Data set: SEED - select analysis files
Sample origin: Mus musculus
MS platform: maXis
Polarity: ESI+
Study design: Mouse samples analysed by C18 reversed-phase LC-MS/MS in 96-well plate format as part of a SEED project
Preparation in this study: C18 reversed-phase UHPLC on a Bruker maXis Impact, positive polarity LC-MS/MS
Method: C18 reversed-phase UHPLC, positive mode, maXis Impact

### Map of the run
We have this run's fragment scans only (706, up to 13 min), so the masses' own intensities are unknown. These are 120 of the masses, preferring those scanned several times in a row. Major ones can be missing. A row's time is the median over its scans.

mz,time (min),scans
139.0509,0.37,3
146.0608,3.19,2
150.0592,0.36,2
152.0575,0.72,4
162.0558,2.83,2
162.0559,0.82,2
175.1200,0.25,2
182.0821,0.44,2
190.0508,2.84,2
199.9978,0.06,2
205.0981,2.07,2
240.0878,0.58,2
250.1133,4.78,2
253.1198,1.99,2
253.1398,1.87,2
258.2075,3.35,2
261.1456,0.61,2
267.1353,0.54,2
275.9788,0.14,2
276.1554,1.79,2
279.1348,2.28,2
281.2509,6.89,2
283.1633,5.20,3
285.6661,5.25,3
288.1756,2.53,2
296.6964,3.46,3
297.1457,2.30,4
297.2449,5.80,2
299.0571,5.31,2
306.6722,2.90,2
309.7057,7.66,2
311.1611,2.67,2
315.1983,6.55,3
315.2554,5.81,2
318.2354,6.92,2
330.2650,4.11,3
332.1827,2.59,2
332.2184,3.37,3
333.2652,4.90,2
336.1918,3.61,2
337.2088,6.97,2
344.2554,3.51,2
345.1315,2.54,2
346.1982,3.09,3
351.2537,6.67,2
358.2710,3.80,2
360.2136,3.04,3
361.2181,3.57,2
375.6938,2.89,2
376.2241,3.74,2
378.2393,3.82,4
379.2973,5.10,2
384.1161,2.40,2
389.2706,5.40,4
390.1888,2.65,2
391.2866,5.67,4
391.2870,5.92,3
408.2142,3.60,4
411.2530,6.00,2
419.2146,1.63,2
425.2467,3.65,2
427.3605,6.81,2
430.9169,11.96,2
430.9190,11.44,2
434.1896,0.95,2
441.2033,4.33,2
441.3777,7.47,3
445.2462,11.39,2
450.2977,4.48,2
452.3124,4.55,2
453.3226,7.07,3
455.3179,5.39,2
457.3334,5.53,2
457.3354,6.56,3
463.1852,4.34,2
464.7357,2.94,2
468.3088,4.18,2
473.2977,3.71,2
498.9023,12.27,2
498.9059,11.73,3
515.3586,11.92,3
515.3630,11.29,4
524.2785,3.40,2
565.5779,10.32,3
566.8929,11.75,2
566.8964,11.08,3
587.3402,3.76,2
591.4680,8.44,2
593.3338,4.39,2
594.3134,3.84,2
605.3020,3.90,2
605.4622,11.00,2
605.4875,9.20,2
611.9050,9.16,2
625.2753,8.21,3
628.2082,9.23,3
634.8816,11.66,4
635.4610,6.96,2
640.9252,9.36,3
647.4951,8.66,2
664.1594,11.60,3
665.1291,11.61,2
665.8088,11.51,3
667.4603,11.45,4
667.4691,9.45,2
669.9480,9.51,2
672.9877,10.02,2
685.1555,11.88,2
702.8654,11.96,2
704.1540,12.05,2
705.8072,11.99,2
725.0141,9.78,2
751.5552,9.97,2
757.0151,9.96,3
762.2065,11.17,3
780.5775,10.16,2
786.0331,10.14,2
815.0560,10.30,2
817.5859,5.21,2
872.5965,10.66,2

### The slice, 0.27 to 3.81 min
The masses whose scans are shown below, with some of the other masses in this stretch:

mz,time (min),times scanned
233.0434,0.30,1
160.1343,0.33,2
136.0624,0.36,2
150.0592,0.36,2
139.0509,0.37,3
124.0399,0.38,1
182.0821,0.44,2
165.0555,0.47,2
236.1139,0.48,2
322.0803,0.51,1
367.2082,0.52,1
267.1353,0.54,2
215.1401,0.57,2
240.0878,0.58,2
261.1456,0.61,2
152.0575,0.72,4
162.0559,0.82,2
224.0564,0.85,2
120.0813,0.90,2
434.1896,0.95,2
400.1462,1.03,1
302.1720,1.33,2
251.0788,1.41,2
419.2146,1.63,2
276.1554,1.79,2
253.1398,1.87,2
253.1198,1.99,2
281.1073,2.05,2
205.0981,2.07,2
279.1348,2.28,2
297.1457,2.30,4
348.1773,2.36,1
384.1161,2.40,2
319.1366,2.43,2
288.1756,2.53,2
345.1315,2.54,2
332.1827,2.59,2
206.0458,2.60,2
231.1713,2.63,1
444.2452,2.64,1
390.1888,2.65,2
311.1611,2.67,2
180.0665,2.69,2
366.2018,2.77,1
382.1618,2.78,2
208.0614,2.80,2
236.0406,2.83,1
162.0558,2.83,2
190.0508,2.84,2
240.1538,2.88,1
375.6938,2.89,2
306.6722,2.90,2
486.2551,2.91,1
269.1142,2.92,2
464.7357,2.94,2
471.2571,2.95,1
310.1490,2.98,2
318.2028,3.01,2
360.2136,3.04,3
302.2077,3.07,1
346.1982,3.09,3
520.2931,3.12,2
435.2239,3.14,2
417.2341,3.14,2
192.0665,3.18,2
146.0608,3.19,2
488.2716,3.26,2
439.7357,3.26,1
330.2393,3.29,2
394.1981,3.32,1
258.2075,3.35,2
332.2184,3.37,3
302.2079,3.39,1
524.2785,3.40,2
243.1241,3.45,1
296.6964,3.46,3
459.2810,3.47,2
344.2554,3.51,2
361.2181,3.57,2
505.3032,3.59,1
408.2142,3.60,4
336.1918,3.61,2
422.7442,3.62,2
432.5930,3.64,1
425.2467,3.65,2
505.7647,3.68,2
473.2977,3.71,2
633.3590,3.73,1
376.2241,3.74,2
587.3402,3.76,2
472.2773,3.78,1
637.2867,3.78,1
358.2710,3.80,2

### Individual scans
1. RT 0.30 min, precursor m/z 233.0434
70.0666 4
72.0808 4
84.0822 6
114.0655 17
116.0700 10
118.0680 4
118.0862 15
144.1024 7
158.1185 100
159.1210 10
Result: Fragments with one fitting formula: 84.0822 C5H10N+.

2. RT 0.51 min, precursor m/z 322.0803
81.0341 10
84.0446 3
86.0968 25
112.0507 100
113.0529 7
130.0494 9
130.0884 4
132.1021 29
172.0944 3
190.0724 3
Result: Fragments with one fitting formula: 112.0507 C4H6N3O+, 86.0968 C5H12N+. Ranked ion formulas (unconfirmed): C12H12N5O6+ 0.40.

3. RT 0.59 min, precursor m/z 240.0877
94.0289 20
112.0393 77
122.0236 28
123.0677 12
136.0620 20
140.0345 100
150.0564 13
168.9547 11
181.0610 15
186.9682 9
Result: Precursor loses C6H10O4 to 94.0289. Ranked ion formulas (unconfirmed): C11H14NO5+ 0.81. The first would be C11H13NO5 as [M+H]+. Assuming C11H14NO5+: assigned ions: 150.0564 C8H8NO2+, 140.0345 C6H6NO3+, 136.0620 C4H10NO4+, 122.0236 C6H4NO2+, 112.0393 C5H6NO2+, 94.0289 C5H4NO+.

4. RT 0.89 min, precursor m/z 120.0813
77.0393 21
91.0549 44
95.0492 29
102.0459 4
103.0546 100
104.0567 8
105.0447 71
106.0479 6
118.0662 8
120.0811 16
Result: Composition C8H10N+; not identified further. Possibly formed in the source. (p = 1.00).
Peaks:
  m/z 120.0811 precursor
  m/z 103.0546 C8H7+ loss of NH3
  m/z 91.0549 C7H7+ loss of CH3N
  m/z 77.0393 C6H5+ loss of C2H5N

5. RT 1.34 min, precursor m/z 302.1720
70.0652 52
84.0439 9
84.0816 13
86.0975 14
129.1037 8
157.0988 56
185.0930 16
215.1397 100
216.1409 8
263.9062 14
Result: [M+H]+ of C13H23N3O5; a weak lead is Ser-Pro-Val, CC(C)C(NC(=O)C1CCCN1C(=O)C(N)CO)C(=O)O or something close to it. (p = 0.52).
Peaks:
  m/z 215.1397 C10H19N2O3+ loss of C3H5NO2
  m/z 185.0930 C8H13N2O3+
  m/z 157.0988 C7H13N2O2+
  m/z 129.1037 C6H13N2O+
  m/z 86.0975 C5H12N+
  m/z 84.0816 C5H10N+
  m/z 84.0439 C4H6NO+
  m/z 70.0652 C4H8N+

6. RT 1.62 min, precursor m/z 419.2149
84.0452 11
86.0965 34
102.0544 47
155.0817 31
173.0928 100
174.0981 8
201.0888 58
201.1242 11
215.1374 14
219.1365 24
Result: Likely formula C17H30N4O8 ([M+H]+, ion C17H31N4O8+). (p = 0.94).
Peaks:
  m/z 219.1365 C9H19N2O4+
  m/z 201.1242 C9H17N2O3+
  m/z 201.0888 C8H13N2O4+
  m/z 173.0928 C7H13N2O3+
  m/z 155.0817 C7H11N2O2+
  m/z 86.0965 C5H12N+
  m/z 84.0452 C4H6NO+
Candidates for C17H30N4O8 [M+H]+, with the chance of each:
  CC(C)CC(NC(=O)C(CO)NC(=O)C(CCC(=O)O)NC(=O)C(C)N)C(=O)O (in silico) 0.13
  CCC(C)C(NC(=O)C(CO)NC(=O)C(CCC(=O)O)NC(=O)C(C)N)C(=O)O (in silico) 0.04
  something else 0.83

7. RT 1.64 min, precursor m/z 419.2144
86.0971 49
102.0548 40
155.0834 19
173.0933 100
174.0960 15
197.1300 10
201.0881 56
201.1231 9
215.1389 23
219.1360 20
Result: Fragments with one fitting formula: 102.0548 C4H8NO2+, 86.0971 C5H12N+.

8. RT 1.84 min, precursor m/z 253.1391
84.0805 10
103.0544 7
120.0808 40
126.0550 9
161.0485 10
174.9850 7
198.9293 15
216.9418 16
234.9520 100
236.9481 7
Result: Fragments with one fitting formula: 103.0544 C8H7+, 84.0805 C5H10N+.

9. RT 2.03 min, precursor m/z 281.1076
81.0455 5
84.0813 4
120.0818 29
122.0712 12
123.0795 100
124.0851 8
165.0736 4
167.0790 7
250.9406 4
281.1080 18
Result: Fragments with one fitting formula: 122.0712 C6H8N3+, 120.0818 C8H10N+, 81.0455 C4H5N2+. Ranked ion formulas (unconfirmed): C12H17N4O2S+ 0.33.

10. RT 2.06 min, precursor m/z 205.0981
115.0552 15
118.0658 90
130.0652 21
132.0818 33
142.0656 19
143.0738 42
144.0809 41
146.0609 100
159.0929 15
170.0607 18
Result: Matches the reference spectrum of Tryptophan. Formula C11H12N2O2, ion [M+H]+, structure NC(Cc1c[nH]c2ccccc12)C(=O)O.
Peaks:
  m/z 170.0607 C11H8NO+ loss of H2O + NH3
  m/z 159.0929 C10H11N2+ tryptophan immonium
  m/z 146.0609 C9H8NO+ loss of C2H5NO
  m/z 144.0809 C10H10N+ loss of CH3NO2
  m/z 143.0738 C10H9N+•
  m/z 142.0656 C10H8N+ loss of CH5NO2
  m/z 132.0818 C9H10N+ (piece *Cc1c[nH]c2ccccc12)
  m/z 130.0652 C9H8N+ indolylmethyl (quinolinium)
  m/z 118.0658 C8H8N+ (piece *c1c[nH]c2ccccc12)
  m/z 115.0552 C9H7+ loss of C2H6N2O2

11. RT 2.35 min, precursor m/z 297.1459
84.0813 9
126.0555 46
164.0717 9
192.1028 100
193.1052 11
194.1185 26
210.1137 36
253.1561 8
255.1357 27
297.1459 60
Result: Likely formula C14H20N2O5 ([M+H]+, ion C14H21N2O5+). (p = 0.97). Likely class: Carboxylic acids and derivatives.
Peaks:
  m/z 297.1459 precursor
  m/z 255.1357 C12H19N2O4+ loss of C2H2O
  m/z 253.1561 C13H21N2O3+ loss of CO2
  m/z 210.1137 C11H16NO3+ loss of C3H5NO2
  m/z 194.1185 C11H16NO2+
  m/z 192.1028 C11H14NO2+
  m/z 164.0717 C9H10NO2+
  m/z 126.0555 C6H8NO2+
  m/z 84.0813 C5H10N+
Candidates for C14H20N2O5 [M+H]+, with the chance of each:
  CC(=O)NC(CCCCn1cc(O)c(=O)cc1C)C(=O)O (in silico) 0.07
  CC(=O)NC(CCCCn1ccc(=O)c(O)c1C)C(=O)O (in silico) 0.05
  CC(=O)NC(CCCCNCC(=O)c1ccco1)C(=O)O (in silico) 0.04
  something else 0.84

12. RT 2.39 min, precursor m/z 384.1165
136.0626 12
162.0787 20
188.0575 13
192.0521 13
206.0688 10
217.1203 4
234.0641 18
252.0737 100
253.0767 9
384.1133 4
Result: Neutral formula C14H17N5O8 ([M+H]+); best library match S-N6-succinyladenosine, SMILES O=C(O)CC(Nc1ncnc2c1ncn2C1OC(CO)C(O)C1O)C(=O)O.
Peaks:
  m/z 384.1133 precursor
  m/z 252.0737 C9H10N5O4+ (piece *n1cnc2c(NC(CC(=O)O)C(=O)O)ncnc21)
  m/z 234.0641 C9H8N5O3+
  m/z 206.0688 C8H8N5O2+
  m/z 162.0787 C7H8N5+
  m/z 136.0626 C5H6N5+ protonated adenine

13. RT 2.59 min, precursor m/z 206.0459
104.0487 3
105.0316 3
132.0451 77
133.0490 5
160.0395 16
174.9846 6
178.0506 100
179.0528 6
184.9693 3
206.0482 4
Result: [M+H]+, C10H7NO4, O=C(O)c1cc(O)c2cccc(O)c2n1, xanthurenic acid [level 2].
Peaks:
  m/z 206.0482 precursor
  m/z 178.0506 C9H8NO3+ loss of CO
  m/z 160.0395 C9H6NO2+ loss of CH2O2
  m/z 132.0451 C8H6NO+ loss of C2H2O3

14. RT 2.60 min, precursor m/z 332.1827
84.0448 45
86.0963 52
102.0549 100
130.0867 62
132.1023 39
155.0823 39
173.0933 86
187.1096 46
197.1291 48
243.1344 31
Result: Likely formula C14H25N3O6 ([M+H]+, ion C14H26N3O6+). (p = 0.97).
Peaks:
  m/z 243.1344 C11H19N2O4+ loss of C3H7NO2
  m/z 197.1291 C10H17N2O2+
  m/z 187.1096 C8H15N2O3+
  m/z 173.0933 C7H13N2O3+
  m/z 155.0823 C7H11N2O2+
  m/z 132.1023 C6H14NO2+
  m/z 130.0867 C6H12NO2+
  m/z 102.0549 C4H8NO2+
  m/z 86.0963 C5H12N+
  m/z 84.0448 C4H6NO+
Candidates for C14H25N3O6 [M+H]+, with the chance of each:
  Glu-Ala-Ile, CCC(C)C(NC(=O)C(C)NC(=O)C(N)CCC(=O)O)C(=O)O 0.08
  Glu-Ala-Leu, CC(C)CC(NC(=O)C(C)NC(=O)C(N)CCC(=O)O)C(=O)O 0.03
  something else 0.89

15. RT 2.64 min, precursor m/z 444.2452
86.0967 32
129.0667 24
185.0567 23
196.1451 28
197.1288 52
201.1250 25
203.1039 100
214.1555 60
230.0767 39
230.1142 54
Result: Ion formula probably C19H34N5O7+. A better scan would help confirm this. (p = 0.63).
Peaks:
  m/z 230.1142 C9H16N3O4+
  m/z 214.1555 C10H20N3O2+
  m/z 203.1039 C8H15N2O4+
  m/z 201.1250 C9H17N2O3+
  m/z 197.1288 C10H17N2O2+
  m/z 196.1451 C10H18N3O+
  m/z 185.0567 C7H9N2O4+
  m/z 129.0667 C5H9N2O2+
  m/z 86.0967 C5H12N+

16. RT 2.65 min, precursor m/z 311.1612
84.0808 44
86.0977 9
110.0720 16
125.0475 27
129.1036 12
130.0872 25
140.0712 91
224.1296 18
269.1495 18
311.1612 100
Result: Likely formula C15H22N2O5 ([M+H]+, ion C15H23N2O5+). (p = 0.93). Likely class: Carboxylic acids and derivatives.
Peaks:
  m/z 311.1612 precursor
  m/z 269.1495 C13H21N2O4+ loss of C2H2O
  m/z 224.1296 C12H18NO3+ loss of C3H5NO2
  m/z 140.0712 C7H10NO2+
  m/z 130.0872 C6H12NO2+
  m/z 129.1036 C6H13N2O+
  m/z 125.0475 C6H7NO2+•
  m/z 86.0977 C5H12N+
  m/z 84.0808 C5H10N+
Candidates for C15H22N2O5 [M+H]+, with the chance of each:
  COc1cn(CCCCC(NC(C)=O)C(=O)O)c(C)cc1=O (in silico) 0.07
  CCc1c(O)c(=O)ccn1CCCCC(NC(C)=O)C(=O)O (in silico) 0.03
  something else 0.90

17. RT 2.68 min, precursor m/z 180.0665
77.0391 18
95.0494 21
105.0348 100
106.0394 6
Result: Composition C9H10NO3+; not identified further. (p = 1.00). Likely class: Benzene and substituted derivatives.
Peaks:
  m/z 105.0348 C7H5O+ loss of C2H5NO2
  m/z 95.0494 C6H7O+ loss of C3H3NO2
  m/z 77.0391 C6H5+

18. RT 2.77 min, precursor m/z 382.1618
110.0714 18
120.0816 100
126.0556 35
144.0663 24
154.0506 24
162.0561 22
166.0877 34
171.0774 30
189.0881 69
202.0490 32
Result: Likely formula C17H23N3O7 ([M+H]+, ion C17H24N3O7+). (p = 0.99).
Peaks:
  m/z 202.0490 C8H10O6+•
  m/z 189.0881 C7H13N2O4+
  m/z 171.0774 C7H11N2O3+
  m/z 166.0877 C9H12NO2+
  m/z 162.0561 C9H8NO2+
  m/z 154.0506 C7H8NO3+
  m/z 144.0663 C6H10NO3+
  m/z 126.0556 C6H8NO2+
  m/z 120.0816 C8H10N+
  m/z 110.0714 C5H8N3+
Candidates for C17H23N3O7 [M+H]+, with the chance of each:
  Ser-Glu-Phe, NC(CO)C(=O)NC(CCC(=O)O)C(=O)NC(Cc1ccccc1)C(=O)O 0.46
  Glu-Ser-Phe, NC(CCC(=O)O)C(=O)NC(CO)C(=O)NC(Cc1ccccc1)C(=O)O 0.04
  Phe-Glu-Ser, NC(Cc1ccccc1)C(=O)NC(CCC(=O)O)C(=O)NC(CO)C(=O)O 0.03
  something else 0.47

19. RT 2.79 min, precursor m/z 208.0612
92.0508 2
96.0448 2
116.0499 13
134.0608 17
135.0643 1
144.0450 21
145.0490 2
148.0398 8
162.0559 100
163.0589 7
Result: Likely formula C10H9NO4 ([M+H]+, ion C10H10NO4+). (p = 1.00).
Peaks:
  m/z 162.0559 C9H8NO2+ loss of CH2O2
  m/z 148.0398 C8H6NO2+ loss of C2H4O2
  m/z 144.0450 C9H6NO+ loss of CH2O2 + H2O
  m/z 134.0608 C8H8NO+ loss of C2H2O3
  m/z 116.0499 C8H6N+ loss of C2H4O4
Candidates for C10H9NO4 [M+H]+, with the chance of each:
  2-(7-hydroxy-2-oxo-1,3-dihydroindol-3-yl)acetic acid, O=C(O)CC1C(=O)Nc2c(O)cccc21 0.14
  2-(6-hydroxy-2-oxo-1,3-dihydroindol-3-yl)acetic acid, O=C(O)CC1C(=O)Nc2cc(O)ccc21 0.05
  2-(5-hydroxy-2-oxo-1,3-dihydroindol-3-yl)acetic acid, O=C(O)CC1C(=O)Nc2ccc(O)cc21 (in silico) 0.03
  something else 0.78

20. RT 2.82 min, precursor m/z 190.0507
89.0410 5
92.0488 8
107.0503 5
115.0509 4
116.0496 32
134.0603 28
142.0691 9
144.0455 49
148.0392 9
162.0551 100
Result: Elutes with scan 19, and together they fit one molecule, C10H9NO4, as [M+H]+ there and [M+H-H2O]+ here. So this ion is probably C10H8NO3+.
Peaks:
  m/z 162.0551 C9H8NO2+ loss of CO
  m/z 144.0455 C9H6NO+ loss of CH2O2
  m/z 134.0603 C8H8NO+ loss of C2O2
  m/z 116.0496 C8H6N+ loss of C2H2O3
  m/z 107.0503 C7H7O+ loss of C3HNO2

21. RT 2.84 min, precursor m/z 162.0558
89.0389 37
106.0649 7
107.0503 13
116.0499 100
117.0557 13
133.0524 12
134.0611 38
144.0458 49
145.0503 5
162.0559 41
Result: Composition C9H8NO2+; not identified further. Possibly formed in the source. (p = 1.00).
Peaks:
  m/z 162.0559 precursor
  m/z 144.0458 C9H6NO+ loss of H2O
  m/z 134.0611 C8H8NO+ loss of CO
  m/z 133.0524 C8H7NO+•
  m/z 116.0499 C8H6N+ loss of CH2O2
  m/z 107.0503 C7H7O+ loss of C2HNO
  m/z 106.0649 C7H8N+ loss of C2O2
  m/z 89.0389 C7H5+ loss of C2H3NO2

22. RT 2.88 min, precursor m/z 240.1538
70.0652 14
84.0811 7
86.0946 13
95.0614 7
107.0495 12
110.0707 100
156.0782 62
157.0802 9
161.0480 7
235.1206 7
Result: Fragments with one fitting formula: 95.0614 C5H7N2+, 84.0811 C5H10N+, 70.0652 C4H8N+.

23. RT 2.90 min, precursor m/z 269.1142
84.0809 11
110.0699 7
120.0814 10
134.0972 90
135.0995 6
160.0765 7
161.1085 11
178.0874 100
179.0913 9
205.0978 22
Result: Likely formula C12H16N2O5 ([M+H]+, ion C12H17N2O5+). (p = 0.90). Likely class: Carboxylic acids and derivatives.
Peaks:
  m/z 205.0978 C11H13N2O2+ loss of CH2O2 + H2O
  m/z 178.0874 C10H12NO2+ loss of C2H5NO3
  m/z 161.1085 C10H13N2+
  m/z 160.0765 C10H10NO+
  m/z 134.0972 C9H12N+
  m/z 120.0814 C8H10N+
  m/z 84.0809 C5H10N+
Candidates for C12H16N2O5 [M+H]+, with the chance of each:
  NC(CCCCn1c(C=O)ccc1C(=O)O)C(=O)O (in silico) 0.19
  something else 0.81

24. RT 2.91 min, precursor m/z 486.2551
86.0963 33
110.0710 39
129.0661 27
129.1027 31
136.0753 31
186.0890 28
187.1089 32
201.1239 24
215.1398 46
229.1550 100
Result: Fragments with one fitting formula: 129.0661 C5H9N2O2+, 86.0963 C5H12N+.

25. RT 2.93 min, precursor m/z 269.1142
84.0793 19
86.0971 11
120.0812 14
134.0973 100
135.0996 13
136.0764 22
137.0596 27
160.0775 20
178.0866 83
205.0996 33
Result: Composition C12H17N2O5+; not identified further. (p = 0.96).
Peaks:
  m/z 178.0866 C10H12NO2+ loss of C2H5NO3
  m/z 160.0775 C10H10NO+
  m/z 137.0596 C8H9O2+
  m/z 136.0764 C8H10NO+
  m/z 134.0973 C9H12N+
  m/z 120.0812 C8H10N+
  m/z 86.0971 C5H12N+

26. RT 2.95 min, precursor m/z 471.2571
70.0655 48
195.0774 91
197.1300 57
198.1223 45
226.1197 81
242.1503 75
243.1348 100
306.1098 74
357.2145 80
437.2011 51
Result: Likely formula C20H34N6O7 ([M+H]+, ion C20H35N6O7+). (p = 0.85).
Peaks:
  m/z 357.2145 C16H29N4O5+
  m/z 306.1098 C16H18O6+•
  m/z 243.1348 C11H19N2O4+
  m/z 242.1503 C11H20N3O3+
  m/z 226.1197 C10H16N3O3+
  m/z 198.1223 C7H14N6O+•
  m/z 197.1300 C10H17N2O2+
  m/z 195.0774 C9H11N2O3+
  m/z 70.0655 C4H8N+
Candidates for C20H34N6O7 [M+H]+, with the chance of each:
  CC(C)CC(NC(=O)C(CCC(N)=O)NC(=O)C1CCCN1C(=O)C(N)CC(N)=O)C(=O)O (in silico) 0.12
  CCC(C)C(NC(=O)C(CCC(N)=O)NC(=O)C1CCCN1C(=O)C(N)CC(N)=O)C(=O)O (in silico) 0.07
  something else 0.81

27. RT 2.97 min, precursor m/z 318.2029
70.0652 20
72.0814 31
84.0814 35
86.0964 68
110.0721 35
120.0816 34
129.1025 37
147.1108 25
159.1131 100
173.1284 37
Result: Likely formula C14H27N3O5 ([M+H]+, ion C14H28N3O5+). (p = 0.93).
Peaks:
  m/z 159.1131 C7H15N2O2+
  m/z 129.1025 C6H13N2O+
  m/z 120.0816 C8H10N+
  m/z 110.0721 C5H8N3+
  m/z 86.0964 C5H12N+
  m/z 84.0814 C5H10N+
  m/z 72.0814 C4H10N+
  m/z 70.0652 C4H8N+
Candidates for C14H27N3O5 [M+H]+, with the chance of each:
  Ser-Val-Ile, CCC(C)C(NC(=O)C(NC(=O)C(N)CO)C(C)C)C(=O)O 0.06
  Ser-Val-Leu, CC(C)CC(NC(=O)C(NC(=O)C(N)CO)C(C)C)C(=O)O 0.04
  Ser-Leu-Val, CC(C)CC(NC(=O)C(N)CO)C(=O)NC(C(=O)O)C(C)C 0.03
  something else 0.87

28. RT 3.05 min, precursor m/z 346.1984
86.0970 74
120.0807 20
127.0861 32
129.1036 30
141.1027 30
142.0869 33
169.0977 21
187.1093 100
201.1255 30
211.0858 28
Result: Likely formula C15H27N3O6 ([M+H]+, ion C15H28N3O6+). (p = 0.94).
Peaks:
  m/z 211.0858 C10H13NO4+•
  m/z 201.1255 C9H17N2O3+
  m/z 187.1093 C8H15N2O3+
  m/z 169.0977 C8H13N2O2+
  m/z 142.0869 C7H12NO2+
  m/z 141.1027 C7H13N2O+
  m/z 129.1036 C6H13N2O+
  m/z 120.0807 C8H10N+
  m/z 86.0970 C5H12N+

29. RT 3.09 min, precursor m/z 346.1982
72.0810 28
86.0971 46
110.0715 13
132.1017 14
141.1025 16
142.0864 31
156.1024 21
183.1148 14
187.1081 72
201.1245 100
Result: Likely formula C15H27N3O6 ([M+H]+, ion C15H28N3O6+). (p = 0.96).
Peaks:
  m/z 201.1245 C9H17N2O3+
  m/z 187.1081 C8H15N2O3+
  m/z 183.1148 C9H15N2O2+
  m/z 156.1024 C8H14NO2+
  m/z 142.0864 C7H12NO2+
  m/z 141.1025 C7H13N2O+
  m/z 132.1017 C6H14NO2+
  m/z 110.0715 C5H8N3+
  m/z 86.0971 C5H12N+
  m/z 72.0810 C4H10N+

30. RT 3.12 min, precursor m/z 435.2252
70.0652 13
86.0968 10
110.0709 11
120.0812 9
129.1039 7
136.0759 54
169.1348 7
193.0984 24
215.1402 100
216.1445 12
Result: Likely formula C21H30N4O6 ([M+H]+, ion C21H31N4O6+). (p = 0.95).
Peaks:
  m/z 215.1402 C10H19N2O3+
  m/z 193.0984 C10H13N2O2+
  m/z 169.1348 C9H17N2O+
  m/z 136.0759 C8H10NO+
  m/z 129.1039 C6H13N2O+
  m/z 120.0812 C8H10N+
  m/z 86.0968 C5H12N+
  m/z 70.0652 C4H8N+
Candidates for C21H30N4O6 [M+H]+, with the chance of each:
  CC(C)C(NC(=O)C1CCCN1C(=O)C(Cc1ccc(O)cc1)NC(=O)CN)C(=O)O (in silico) 0.14
  CC(C)C(NC(=O)C1CCCN1C(=O)CNC(=O)C(N)Cc1ccc(O)cc1)C(=O)O (in silico) 0.07
  something else 0.79

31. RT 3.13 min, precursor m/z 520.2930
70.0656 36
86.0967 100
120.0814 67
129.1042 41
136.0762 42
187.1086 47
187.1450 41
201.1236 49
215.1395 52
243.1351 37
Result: Fragments with one fitting formula: 120.0814 C8H10N+, 86.0967 C5H12N+, 70.0656 C4H8N+.

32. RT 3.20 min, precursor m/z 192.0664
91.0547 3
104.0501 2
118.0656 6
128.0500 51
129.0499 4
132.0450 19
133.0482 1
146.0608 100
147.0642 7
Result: C10H9NO3, seen as [M+H]+. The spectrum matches (2-oxo-2,3-dihydro-1H-indol-3-yl)acetic acid, O=C(O)CC1C(O)=Nc2ccccc21 (MSI level 2). Could also be 2-oxo-1,2,3,4-tetrahydroquinoline-4-carboxylic acid (O=C1CC(C(=O)O)c2ccccc2N1).
Peaks:
  m/z 146.0608 C9H8NO+ loss of CH2O2
  m/z 132.0450 C8H6NO+ loss of C2H4O2
  m/z 128.0500 C9H6N+ loss of CH2O2 + H2O
  m/z 118.0656 C8H8N+ loss of C2H2O3
  m/z 104.0501 C7H6N+ loss of C3H4O3
  m/z 91.0547 C7H7+

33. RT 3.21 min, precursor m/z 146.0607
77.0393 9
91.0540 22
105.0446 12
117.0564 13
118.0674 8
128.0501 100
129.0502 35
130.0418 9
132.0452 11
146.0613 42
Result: Composition C9H8NO+; not identified further. Possibly formed in the source. (p = 0.97).
Peaks:
  m/z 146.0613 precursor
  m/z 132.0452 C8H6NO+ loss of CH2
  m/z 128.0501 C9H6N+ loss of H2O
  m/z 91.0540 C7H7+ loss of C2HNO
  m/z 77.0393 C6H5+ loss of C3H3NO

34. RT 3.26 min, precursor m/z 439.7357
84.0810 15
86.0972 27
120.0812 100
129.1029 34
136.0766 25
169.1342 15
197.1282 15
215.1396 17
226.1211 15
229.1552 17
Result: Fragments with one fitting formula: 120.0812 C8H10N+, 86.0972 C5H12N+, 84.0810 C5H10N+.

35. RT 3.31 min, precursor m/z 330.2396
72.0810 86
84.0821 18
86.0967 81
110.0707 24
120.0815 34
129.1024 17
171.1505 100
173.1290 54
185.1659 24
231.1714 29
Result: Likely formula C16H31N3O4 ([M+H]+, ion C16H32N3O4+). (p = 0.96).
Peaks:
  m/z 231.1714 C11H23N2O3+ loss of C5H9NO
  m/z 185.1659 C10H21N2O+
  m/z 173.1290 C8H17N2O2+
  m/z 171.1505 C9H19N2O+
  m/z 129.1024 C6H13N2O+
  m/z 120.0815 C8H10N+
  m/z 86.0967 C5H12N+
  m/z 84.0821 C5H10N+
  m/z 72.0810 C4H10N+

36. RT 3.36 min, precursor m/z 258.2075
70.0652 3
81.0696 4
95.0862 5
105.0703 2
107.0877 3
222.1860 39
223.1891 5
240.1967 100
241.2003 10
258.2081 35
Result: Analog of swainsonine (OC1CN2CCCC(O)C2C1O); mass difference +84.0939, +C6H12. Likely C14H27NO3, observed as [M+H]+. The scaffold is a hypothesis.
Peaks:
  m/z 258.2081 precursor
  m/z 240.1967 C14H26NO2+ loss of H2O
  m/z 222.1860 C14H24NO+ loss of 2 H2O
  m/z 81.0696 C6H9+
  m/z 70.0652 C4H8N+

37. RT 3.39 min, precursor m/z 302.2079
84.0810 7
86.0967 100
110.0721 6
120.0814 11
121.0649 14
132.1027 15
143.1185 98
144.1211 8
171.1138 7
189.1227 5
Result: Likely formula C14H27N3O4 ([M+H]+, ion C14H28N3O4+). (p = 0.95).
Peaks:
  m/z 171.1138 C8H15N2O2+
  m/z 143.1185 C7H15N2O+
  m/z 132.1027 C6H14NO2+
  m/z 121.0649 C8H9O+
  m/z 120.0814 C8H10N+
  m/z 110.0721 C5H8N3+
  m/z 86.0967 C5H12N+
  m/z 84.0810 C5H10N+
Candidates for C14H27N3O4 [M+H]+, with the chance of each:
  Gly-Ile-Ile, CCC(C)C(NC(=O)C(NC(=O)CN)C(C)CC)C(=O)O 0.17
  Gly-Leu-Ile, CCC(C)C(NC(=O)C(CC(C)C)NC(=O)CN)C(=O)O 0.05
  Gly-Ile-Leu, CCC(C)C(NC(=O)CN)C(=O)NC(CC(C)C)C(=O)O 0.04
  something else 0.74

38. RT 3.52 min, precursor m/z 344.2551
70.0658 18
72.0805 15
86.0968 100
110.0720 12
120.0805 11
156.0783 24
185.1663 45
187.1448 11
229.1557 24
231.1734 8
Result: Likely formula C17H33N3O4 ([M+H]+, ion C17H34N3O4+). (p = 0.97).
Peaks:
  m/z 229.1557 C11H21N2O3+
  m/z 187.1448 C9H19N2O2+
  m/z 185.1663 C10H21N2O+
  m/z 156.0783 C6H10N3O2+
  m/z 110.0720 C5H8N3+
  m/z 86.0968 C5H12N+
  m/z 72.0805 C4H10N+
  m/z 70.0658 C4H8N+

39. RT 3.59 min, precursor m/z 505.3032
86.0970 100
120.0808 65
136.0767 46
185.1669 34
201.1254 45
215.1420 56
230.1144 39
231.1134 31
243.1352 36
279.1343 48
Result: Fragments with one fitting formula: 136.0767 C8H10NO+, 120.0808 C8H10N+, 86.0970 C5H12N+.

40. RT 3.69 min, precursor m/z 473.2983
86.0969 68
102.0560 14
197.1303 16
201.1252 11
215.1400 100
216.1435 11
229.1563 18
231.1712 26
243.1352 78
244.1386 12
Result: Likely formula C22H40N4O7 ([M+H]+, ion C22H41N4O7+). (p = 0.99).
Peaks:
  m/z 243.1352 C11H19N2O4+
  m/z 231.1712 C11H23N2O3+
  m/z 229.1563 C11H21N2O3+
  m/z 215.1400 C10H19N2O3+
  m/z 201.1252 C9H17N2O3+
  m/z 197.1303 C10H17N2O2+
  m/z 102.0560 C4H8NO2+
  m/z 86.0969 C5H12N+

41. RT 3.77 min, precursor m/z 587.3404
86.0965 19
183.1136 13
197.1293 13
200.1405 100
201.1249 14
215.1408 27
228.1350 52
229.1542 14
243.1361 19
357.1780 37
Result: Likely formula C26H46N6O9 ([M+H]+, ion C26H47N6O9+). (p = 0.98).
Peaks:
  m/z 357.1780 C15H25N4O6+
  m/z 228.1350 C10H18N3O3+
  m/z 215.1408 C10H19N2O3+
  m/z 201.1249 C9H17N2O3+
  m/z 200.1405 C9H18N3O2+
  m/z 197.1293 C10H17N2O2+
  m/z 183.1136 C9H15N2O2+
  m/z 86.0965 C5H12N+

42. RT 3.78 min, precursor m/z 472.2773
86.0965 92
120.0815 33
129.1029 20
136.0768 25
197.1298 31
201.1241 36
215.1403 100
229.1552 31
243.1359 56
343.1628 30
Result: Fragments with one fitting formula: 136.0768 C8H10NO+, 120.0815 C8H10N+, 86.0965 C5H12N+.

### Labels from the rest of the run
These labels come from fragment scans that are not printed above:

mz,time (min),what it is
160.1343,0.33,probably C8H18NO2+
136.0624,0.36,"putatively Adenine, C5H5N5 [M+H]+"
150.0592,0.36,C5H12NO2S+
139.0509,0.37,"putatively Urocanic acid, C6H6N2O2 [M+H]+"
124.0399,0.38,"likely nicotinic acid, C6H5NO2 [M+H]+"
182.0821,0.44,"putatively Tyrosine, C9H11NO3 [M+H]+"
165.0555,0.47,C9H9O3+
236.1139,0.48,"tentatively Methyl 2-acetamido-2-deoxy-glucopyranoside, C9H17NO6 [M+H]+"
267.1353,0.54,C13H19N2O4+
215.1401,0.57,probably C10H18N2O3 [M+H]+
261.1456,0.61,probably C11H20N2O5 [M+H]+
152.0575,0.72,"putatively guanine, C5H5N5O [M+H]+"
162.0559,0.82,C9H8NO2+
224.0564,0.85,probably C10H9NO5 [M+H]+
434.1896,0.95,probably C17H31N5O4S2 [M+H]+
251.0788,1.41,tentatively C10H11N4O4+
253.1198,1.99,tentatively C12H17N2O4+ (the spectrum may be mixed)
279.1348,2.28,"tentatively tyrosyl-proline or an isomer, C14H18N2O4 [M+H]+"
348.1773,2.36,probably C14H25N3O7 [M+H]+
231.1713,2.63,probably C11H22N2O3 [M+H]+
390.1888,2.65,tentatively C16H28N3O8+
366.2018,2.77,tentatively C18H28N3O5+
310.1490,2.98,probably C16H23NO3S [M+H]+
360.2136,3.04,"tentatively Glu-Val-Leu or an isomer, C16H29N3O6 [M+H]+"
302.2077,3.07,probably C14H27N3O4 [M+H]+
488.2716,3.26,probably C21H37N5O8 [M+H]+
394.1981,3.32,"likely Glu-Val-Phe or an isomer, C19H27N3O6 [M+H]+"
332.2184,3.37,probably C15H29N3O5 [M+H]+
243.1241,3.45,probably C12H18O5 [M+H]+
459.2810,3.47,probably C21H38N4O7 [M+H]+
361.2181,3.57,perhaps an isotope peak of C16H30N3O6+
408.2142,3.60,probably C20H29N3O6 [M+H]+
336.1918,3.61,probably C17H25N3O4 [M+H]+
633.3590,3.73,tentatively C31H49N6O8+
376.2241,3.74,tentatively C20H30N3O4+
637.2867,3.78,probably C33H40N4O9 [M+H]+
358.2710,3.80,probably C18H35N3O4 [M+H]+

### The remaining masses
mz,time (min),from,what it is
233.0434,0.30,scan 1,unknown
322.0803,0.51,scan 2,unknown
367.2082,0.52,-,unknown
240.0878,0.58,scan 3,unknown
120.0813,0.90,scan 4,C8H10N+
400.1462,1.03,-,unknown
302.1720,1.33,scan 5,"tentatively Ser-Pro-Val or an isomer, C13H23N3O5 [M+H]+"
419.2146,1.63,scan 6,probably C17H30N4O8 [M+H]+
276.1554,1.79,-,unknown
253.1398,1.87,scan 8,unknown
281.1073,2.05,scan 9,unknown
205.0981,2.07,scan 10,"putatively Tryptophan, C11H12N2O2 [M+H]+"
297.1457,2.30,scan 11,probably C14H20N2O5 [M+H]+
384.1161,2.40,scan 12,"putatively S-N6-succinyladenosine, C14H17N5O8 [M+H]+"
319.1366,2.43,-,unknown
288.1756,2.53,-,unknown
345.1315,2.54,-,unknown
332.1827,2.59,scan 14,probably C14H25N3O6 [M+H]+
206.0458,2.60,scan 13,"putatively xanthurenic acid, C10H7NO4 [M+H]+"
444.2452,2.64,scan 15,tentatively C19H34N5O7+
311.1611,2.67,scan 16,probably C15H22N2O5 [M+H]+
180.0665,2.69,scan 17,C9H10NO3+
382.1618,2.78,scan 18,probably C17H23N3O7 [M+H]+
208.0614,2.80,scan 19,probably C10H9NO4 [M+H]+
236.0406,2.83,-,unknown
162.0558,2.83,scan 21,C9H8NO2+
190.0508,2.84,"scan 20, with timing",probably [M+H-H2O]+ of the molecule that gives 208.0614 (C10H9NO4)
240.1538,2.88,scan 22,unknown
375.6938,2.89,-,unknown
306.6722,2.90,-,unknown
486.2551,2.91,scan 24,unknown
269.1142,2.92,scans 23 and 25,probably C12H16N2O5 [M+H]+
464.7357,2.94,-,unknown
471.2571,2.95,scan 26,probably C20H34N6O7 [M+H]+
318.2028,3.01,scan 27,probably C14H27N3O5 [M+H]+
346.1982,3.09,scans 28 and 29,probably C15H27N3O6 [M+H]+
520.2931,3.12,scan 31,unknown
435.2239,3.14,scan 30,probably C21H30N4O6 [M+H]+
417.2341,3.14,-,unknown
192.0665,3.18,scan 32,"putatively (2-oxo-2,3-dihydro-1H-indol-3-yl)acetic acid or an isomer, C10H9NO3 [M+H]+"
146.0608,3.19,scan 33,probably C9H8NO+
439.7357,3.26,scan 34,unknown
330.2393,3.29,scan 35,probably C16H31N3O4 [M+H]+
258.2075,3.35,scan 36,probably C14H27NO3 [M+H]+
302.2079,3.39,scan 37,probably C14H27N3O4 [M+H]+
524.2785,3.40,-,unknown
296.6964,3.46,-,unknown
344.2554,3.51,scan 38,probably C17H33N3O4 [M+H]+
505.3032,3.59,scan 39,unknown
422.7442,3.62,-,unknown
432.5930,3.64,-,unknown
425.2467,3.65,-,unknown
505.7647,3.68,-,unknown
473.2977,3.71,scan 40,probably C22H40N4O7 [M+H]+
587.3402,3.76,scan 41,probably C26H46N6O9 [M+H]+
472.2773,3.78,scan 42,unknown

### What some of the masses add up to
- At 2.80 min, 2 masses probably come from one molecule, C10H9NO4: 208.0614 [M+H]+ and 190.0508 [M+H-H2O]+.